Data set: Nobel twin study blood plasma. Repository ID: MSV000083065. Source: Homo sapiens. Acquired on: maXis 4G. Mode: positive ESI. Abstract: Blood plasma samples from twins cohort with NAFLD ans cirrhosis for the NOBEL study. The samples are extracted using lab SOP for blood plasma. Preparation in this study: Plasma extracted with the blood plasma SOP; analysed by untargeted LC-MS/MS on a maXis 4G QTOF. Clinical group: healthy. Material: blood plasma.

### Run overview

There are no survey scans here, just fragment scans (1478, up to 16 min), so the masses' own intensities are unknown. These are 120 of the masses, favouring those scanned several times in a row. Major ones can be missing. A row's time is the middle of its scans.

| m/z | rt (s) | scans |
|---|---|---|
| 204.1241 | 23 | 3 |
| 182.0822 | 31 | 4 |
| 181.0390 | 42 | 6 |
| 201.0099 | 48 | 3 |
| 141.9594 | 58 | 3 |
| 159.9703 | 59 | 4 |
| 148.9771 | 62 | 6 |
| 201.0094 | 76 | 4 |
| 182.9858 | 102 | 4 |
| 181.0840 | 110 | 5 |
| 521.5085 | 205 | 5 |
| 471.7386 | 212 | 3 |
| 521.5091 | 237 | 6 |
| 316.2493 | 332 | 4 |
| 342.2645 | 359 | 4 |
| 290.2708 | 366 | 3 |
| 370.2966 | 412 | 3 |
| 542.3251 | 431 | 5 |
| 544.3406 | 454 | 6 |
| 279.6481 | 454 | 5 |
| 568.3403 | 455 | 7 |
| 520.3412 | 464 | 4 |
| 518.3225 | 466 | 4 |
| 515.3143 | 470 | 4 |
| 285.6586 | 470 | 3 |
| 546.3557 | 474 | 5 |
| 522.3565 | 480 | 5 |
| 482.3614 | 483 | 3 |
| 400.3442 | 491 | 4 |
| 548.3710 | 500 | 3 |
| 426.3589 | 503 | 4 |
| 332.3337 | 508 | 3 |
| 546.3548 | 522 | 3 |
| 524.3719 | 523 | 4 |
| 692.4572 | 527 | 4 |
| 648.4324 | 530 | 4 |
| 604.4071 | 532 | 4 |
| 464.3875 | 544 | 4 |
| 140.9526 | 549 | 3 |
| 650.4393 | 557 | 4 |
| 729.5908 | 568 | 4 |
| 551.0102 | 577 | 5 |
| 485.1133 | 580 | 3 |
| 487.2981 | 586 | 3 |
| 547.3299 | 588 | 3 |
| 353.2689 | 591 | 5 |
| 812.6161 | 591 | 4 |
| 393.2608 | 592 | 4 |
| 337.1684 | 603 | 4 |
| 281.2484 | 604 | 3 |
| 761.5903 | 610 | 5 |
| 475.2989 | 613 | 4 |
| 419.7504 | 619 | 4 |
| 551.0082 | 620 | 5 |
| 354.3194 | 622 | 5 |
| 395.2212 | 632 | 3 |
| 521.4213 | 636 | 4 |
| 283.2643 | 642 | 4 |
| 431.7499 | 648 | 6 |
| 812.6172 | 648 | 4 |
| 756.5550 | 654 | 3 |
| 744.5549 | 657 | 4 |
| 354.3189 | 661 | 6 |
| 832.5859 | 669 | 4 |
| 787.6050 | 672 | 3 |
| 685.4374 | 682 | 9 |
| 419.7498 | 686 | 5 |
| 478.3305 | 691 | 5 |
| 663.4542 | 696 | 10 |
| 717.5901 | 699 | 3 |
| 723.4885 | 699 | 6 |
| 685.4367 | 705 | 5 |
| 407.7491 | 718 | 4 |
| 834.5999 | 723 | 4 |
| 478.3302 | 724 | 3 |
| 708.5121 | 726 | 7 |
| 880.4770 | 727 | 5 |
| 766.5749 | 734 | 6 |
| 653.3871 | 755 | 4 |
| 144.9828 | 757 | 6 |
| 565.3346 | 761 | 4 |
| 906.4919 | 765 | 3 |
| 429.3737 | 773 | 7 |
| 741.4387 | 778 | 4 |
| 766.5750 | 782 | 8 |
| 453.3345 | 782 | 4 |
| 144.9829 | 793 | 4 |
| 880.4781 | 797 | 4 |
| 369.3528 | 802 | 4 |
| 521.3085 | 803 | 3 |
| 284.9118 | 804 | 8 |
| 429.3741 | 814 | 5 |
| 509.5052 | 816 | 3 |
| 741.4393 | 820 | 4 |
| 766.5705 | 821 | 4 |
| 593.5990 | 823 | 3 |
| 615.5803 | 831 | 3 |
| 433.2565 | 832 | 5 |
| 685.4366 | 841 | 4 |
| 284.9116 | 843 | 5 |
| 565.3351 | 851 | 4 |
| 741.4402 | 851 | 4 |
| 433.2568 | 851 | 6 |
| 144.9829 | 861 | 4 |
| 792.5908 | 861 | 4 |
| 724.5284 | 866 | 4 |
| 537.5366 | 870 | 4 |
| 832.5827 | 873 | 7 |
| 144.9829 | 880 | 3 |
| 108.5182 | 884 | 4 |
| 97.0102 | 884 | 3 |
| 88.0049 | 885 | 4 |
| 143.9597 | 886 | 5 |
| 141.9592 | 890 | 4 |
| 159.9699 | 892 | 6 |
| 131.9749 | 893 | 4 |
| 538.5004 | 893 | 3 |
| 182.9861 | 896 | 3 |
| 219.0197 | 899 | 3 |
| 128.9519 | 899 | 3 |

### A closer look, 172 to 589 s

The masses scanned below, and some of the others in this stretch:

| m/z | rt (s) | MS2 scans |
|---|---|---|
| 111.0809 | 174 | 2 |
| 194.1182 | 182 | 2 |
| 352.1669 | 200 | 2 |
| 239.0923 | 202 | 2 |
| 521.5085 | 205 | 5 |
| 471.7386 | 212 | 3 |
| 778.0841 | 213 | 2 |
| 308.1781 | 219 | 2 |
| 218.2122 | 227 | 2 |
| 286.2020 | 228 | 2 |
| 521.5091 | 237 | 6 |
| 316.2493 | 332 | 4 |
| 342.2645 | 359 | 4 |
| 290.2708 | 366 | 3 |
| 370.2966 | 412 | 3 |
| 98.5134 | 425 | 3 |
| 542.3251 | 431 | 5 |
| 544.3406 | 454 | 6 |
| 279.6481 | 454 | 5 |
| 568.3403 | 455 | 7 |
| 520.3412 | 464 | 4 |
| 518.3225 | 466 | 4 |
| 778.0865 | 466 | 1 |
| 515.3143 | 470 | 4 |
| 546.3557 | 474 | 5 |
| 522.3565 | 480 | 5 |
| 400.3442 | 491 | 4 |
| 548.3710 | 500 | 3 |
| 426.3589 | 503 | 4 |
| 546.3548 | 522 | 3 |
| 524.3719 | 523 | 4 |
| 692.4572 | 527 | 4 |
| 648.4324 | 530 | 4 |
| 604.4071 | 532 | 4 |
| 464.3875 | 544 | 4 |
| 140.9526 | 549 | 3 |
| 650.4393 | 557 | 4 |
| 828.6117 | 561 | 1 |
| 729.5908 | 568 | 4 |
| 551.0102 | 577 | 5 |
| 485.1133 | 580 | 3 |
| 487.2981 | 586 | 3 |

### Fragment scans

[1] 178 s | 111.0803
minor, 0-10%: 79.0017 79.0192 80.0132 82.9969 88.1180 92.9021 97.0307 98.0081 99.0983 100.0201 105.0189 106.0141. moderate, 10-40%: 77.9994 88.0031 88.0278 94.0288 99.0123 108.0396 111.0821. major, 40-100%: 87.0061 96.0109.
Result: Best ion formula, uncertain: C7H11O+. May be an in-source fragment. Some main peaks are unassigned, so the spectrum may be mixed.

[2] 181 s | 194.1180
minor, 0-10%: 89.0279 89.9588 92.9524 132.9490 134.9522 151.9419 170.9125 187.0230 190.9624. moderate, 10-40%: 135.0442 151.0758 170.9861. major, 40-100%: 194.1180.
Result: Best ion formula, uncertain: C11H16NO2+.

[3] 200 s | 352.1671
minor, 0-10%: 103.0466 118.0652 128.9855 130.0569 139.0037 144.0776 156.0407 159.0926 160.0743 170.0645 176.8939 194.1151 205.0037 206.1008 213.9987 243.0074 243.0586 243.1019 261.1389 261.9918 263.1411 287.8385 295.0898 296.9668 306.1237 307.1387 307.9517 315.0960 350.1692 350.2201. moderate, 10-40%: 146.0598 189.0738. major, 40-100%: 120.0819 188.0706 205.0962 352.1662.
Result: Ion formula C20H22N3O3+; adduct and structure open. This scan alone may not settle the call.
Peak formulas, by exact mass: 144.0776 C5H10N3O2+ | 146.0598 C9H8NO+ | 156.0407 C5H6N3O3+ | 188.0706 C11H10NO2+ | 205.0962 C11H13N2O2+ | 261.1389 C18H17N2+ (loss of C2H5NO3) | 352.1662 precursor

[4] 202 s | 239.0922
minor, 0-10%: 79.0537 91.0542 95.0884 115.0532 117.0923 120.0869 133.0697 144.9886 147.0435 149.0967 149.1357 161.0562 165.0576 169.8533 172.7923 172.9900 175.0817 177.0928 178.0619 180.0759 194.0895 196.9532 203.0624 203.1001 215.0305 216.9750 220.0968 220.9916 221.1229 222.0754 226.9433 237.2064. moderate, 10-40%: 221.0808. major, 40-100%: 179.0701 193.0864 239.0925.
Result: Ion C12H15O5+, likely [M+H]+ of C12H14O5; structure open. This scan alone may not settle the call.
Candidates for C12H14O5 [M+H]+, with the chance of each: 3-carboxy-4-methyl-5-propylene-2-furanpropanoic acid, CC=Cc1oc(CCC(=O)O)c(C(=O)O)c1C (0.19) | 3,4-dimethyl-5-carboxyethyl-2-furanacrylic acid, Cc1c(C=CC(=O)O)oc(CCC(=O)O)c1C (0.04) | not listed (0.77)
Peak formulas, by exact mass: 179.0701 C10H11O3+ (loss of C2H4O2) | 193.0864 C11H13O3+ (loss of CH2O2) | 221.0808 C12H13O4+ (loss of H2O) | 239.0925 precursor

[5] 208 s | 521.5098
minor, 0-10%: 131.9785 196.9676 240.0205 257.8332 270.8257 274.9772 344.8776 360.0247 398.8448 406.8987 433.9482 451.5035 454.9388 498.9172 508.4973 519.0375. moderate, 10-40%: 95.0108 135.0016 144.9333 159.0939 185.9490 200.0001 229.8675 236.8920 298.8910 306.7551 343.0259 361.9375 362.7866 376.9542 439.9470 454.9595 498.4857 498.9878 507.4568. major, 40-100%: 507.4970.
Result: Likely inorganic or metal-containing ion.

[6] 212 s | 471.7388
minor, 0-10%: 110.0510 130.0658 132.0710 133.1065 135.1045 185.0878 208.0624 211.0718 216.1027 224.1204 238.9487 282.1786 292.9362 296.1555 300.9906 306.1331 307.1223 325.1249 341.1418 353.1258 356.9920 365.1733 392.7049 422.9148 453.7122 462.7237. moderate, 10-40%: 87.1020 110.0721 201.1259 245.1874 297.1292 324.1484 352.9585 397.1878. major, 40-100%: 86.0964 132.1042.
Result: By mass alone: 130.0658 C9H8N+, 86.0964 C5H12N+. Commonly read as 86.0964 (leucine or isoleucine immonium), though other structures fit.

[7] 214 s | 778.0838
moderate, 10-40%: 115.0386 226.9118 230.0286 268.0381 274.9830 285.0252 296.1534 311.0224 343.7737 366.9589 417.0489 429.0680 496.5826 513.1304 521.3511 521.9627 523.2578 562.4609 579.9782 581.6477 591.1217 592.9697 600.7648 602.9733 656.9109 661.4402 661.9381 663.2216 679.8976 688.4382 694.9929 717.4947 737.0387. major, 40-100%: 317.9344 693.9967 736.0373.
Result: Neutral losses: C3H6 to 736.0373. By mass alone: 115.0386 C5H7O3+.

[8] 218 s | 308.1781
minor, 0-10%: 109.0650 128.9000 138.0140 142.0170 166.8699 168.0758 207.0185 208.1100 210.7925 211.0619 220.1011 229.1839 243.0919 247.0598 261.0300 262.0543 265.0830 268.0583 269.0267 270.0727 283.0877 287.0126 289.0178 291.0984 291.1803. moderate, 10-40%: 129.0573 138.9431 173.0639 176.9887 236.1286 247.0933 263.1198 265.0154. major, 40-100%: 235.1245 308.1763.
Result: Neutral losses: C2H7N to 263.1198. By mass alone: 109.0650 C7H9O+.

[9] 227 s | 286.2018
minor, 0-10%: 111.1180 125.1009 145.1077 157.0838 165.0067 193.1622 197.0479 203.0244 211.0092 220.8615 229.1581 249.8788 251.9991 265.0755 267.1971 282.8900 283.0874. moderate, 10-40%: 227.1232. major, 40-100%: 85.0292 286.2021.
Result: Ion formula C15H28NO4+; adduct and structure open.

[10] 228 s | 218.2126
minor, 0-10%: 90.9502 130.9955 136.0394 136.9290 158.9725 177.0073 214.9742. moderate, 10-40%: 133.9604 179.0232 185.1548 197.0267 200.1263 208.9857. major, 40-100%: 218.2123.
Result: Best ion formula, uncertain: C12H28NO2+. This scan alone may not settle the call.

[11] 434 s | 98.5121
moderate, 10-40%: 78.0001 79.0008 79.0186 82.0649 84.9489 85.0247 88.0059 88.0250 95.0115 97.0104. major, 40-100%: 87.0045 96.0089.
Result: Unknown.

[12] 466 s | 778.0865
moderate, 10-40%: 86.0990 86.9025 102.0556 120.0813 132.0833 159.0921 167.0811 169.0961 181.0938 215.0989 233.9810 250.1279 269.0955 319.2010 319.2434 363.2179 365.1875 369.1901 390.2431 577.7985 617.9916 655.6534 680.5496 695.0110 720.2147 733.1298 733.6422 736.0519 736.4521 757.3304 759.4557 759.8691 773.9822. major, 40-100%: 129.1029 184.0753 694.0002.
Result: By mass alone: 129.1029 C6H13N2O+, 120.0813 C8H10N+, 102.0556 C4H8NO2+. Commonly read as 120.0813 (phenylalanine immonium), though other structures fit.

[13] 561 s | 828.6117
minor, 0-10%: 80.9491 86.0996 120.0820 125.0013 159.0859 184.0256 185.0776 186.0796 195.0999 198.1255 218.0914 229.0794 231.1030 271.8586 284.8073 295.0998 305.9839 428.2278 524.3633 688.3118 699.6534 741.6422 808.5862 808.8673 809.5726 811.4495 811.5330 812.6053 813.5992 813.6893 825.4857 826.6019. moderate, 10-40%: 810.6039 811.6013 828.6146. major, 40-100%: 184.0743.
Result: Best ion formula, uncertain: C46H87NO9P+. Another ion of the same compound would help confirm this.

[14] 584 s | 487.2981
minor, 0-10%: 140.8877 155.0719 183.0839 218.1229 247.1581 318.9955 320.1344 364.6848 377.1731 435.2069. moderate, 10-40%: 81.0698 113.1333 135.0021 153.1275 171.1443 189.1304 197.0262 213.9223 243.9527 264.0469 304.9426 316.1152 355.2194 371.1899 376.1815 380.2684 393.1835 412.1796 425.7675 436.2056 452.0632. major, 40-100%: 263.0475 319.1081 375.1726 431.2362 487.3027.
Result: Ion C29H44O4P+, likely [M+H]+ of C29H43O4P; structure open.
Candidates for C29H43O4P [M+H]+, with the chance of each: CC(C)(C)c1cc2c(c(C(C)(C)C)c1)OP(=O)(O)Oc1c(cc(C(C)(C)C)cc1C(C)(C)C)C2 (0.39) | not listed (0.61)
Peak formulas, by exact mass: 81.0698 C6H9+ | 113.1333 C8H17+ | 153.1275 C10H17O+ | 263.0475 C13H12O4P+ | 319.1081 C17H20O4P+ | 375.1726 C21H28O4P+ | 376.1815 C21H29O4P+• | 431.2362 C25H36O4P+ (loss of C4H8) | 487.3027 precursor

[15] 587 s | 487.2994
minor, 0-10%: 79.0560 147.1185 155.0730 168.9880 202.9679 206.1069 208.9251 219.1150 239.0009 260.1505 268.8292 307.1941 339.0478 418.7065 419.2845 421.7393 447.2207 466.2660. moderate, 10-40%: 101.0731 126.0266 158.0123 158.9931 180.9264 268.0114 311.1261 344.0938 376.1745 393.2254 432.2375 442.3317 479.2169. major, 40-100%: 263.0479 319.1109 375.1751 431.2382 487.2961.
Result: Best ion formula, uncertain: C29H44O4P+. This scan alone may not settle the call.

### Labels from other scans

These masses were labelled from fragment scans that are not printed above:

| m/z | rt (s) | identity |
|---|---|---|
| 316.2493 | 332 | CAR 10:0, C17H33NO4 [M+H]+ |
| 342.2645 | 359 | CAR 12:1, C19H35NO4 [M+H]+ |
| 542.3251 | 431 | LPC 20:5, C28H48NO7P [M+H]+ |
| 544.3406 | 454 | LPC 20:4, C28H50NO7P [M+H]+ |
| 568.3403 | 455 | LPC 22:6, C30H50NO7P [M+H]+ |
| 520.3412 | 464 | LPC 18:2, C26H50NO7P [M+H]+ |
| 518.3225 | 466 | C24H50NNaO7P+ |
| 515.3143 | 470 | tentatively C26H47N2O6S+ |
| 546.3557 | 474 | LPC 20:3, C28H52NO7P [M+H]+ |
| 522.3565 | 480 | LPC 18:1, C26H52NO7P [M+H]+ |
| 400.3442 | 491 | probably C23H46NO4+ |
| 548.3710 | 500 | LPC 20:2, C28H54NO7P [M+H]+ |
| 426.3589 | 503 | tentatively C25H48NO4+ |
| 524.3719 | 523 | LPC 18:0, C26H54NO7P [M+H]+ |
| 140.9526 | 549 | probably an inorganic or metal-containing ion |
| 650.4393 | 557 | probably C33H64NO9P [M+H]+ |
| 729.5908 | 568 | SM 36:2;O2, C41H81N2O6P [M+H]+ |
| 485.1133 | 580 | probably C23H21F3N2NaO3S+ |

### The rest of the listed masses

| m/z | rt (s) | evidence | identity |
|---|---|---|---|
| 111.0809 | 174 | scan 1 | tentatively C7H11O+ (the spectrum may be mixed) |
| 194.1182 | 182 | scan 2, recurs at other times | tentatively C11H16NO2+ (perhaps background, or a peak's tail) |
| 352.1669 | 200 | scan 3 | probably C20H22N3O3+ |
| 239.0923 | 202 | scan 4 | probably C12H14O5 [M+H]+ |
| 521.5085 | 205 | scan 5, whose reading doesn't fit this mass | not assigned |
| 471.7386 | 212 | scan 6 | not assigned |
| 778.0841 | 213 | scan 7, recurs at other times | not assigned (perhaps background, or a peak's tail) |
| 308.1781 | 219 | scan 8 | not assigned |
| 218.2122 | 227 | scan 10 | tentatively C12H28NO2+ |
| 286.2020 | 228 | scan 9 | probably C15H28NO4+ |
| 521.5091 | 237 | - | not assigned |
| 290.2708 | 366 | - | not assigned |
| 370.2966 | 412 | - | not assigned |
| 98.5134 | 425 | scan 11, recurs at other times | not assigned (perhaps background, or a peak's tail) |
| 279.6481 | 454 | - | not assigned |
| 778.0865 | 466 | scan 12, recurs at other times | not assigned (perhaps background, or a peak's tail) |
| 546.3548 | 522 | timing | probably [M+Na]+ of the molecule that gives 524.3719 (LPC 18:0) |
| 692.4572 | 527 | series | probably a PEG-type polymer or detergent, one of a series 44.026 Da apart in neutral mass |
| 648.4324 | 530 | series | probably a PEG-type polymer or detergent, one of a series 44.026 Da apart in neutral mass |
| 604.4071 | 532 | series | probably a PEG-type polymer or detergent, one of a series 44.026 Da apart in neutral mass |
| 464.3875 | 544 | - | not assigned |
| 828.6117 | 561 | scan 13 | tentatively C46H87NO9P+ |
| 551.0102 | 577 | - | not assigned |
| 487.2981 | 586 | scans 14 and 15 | probably C29H43O4P [M+H]+ |

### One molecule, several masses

- At 523 s, 2 masses probably come from one molecule, LPC 18:0 (C26H54NO7P): 524.3719 [M+H]+ and 546.3548 [M+Na]+.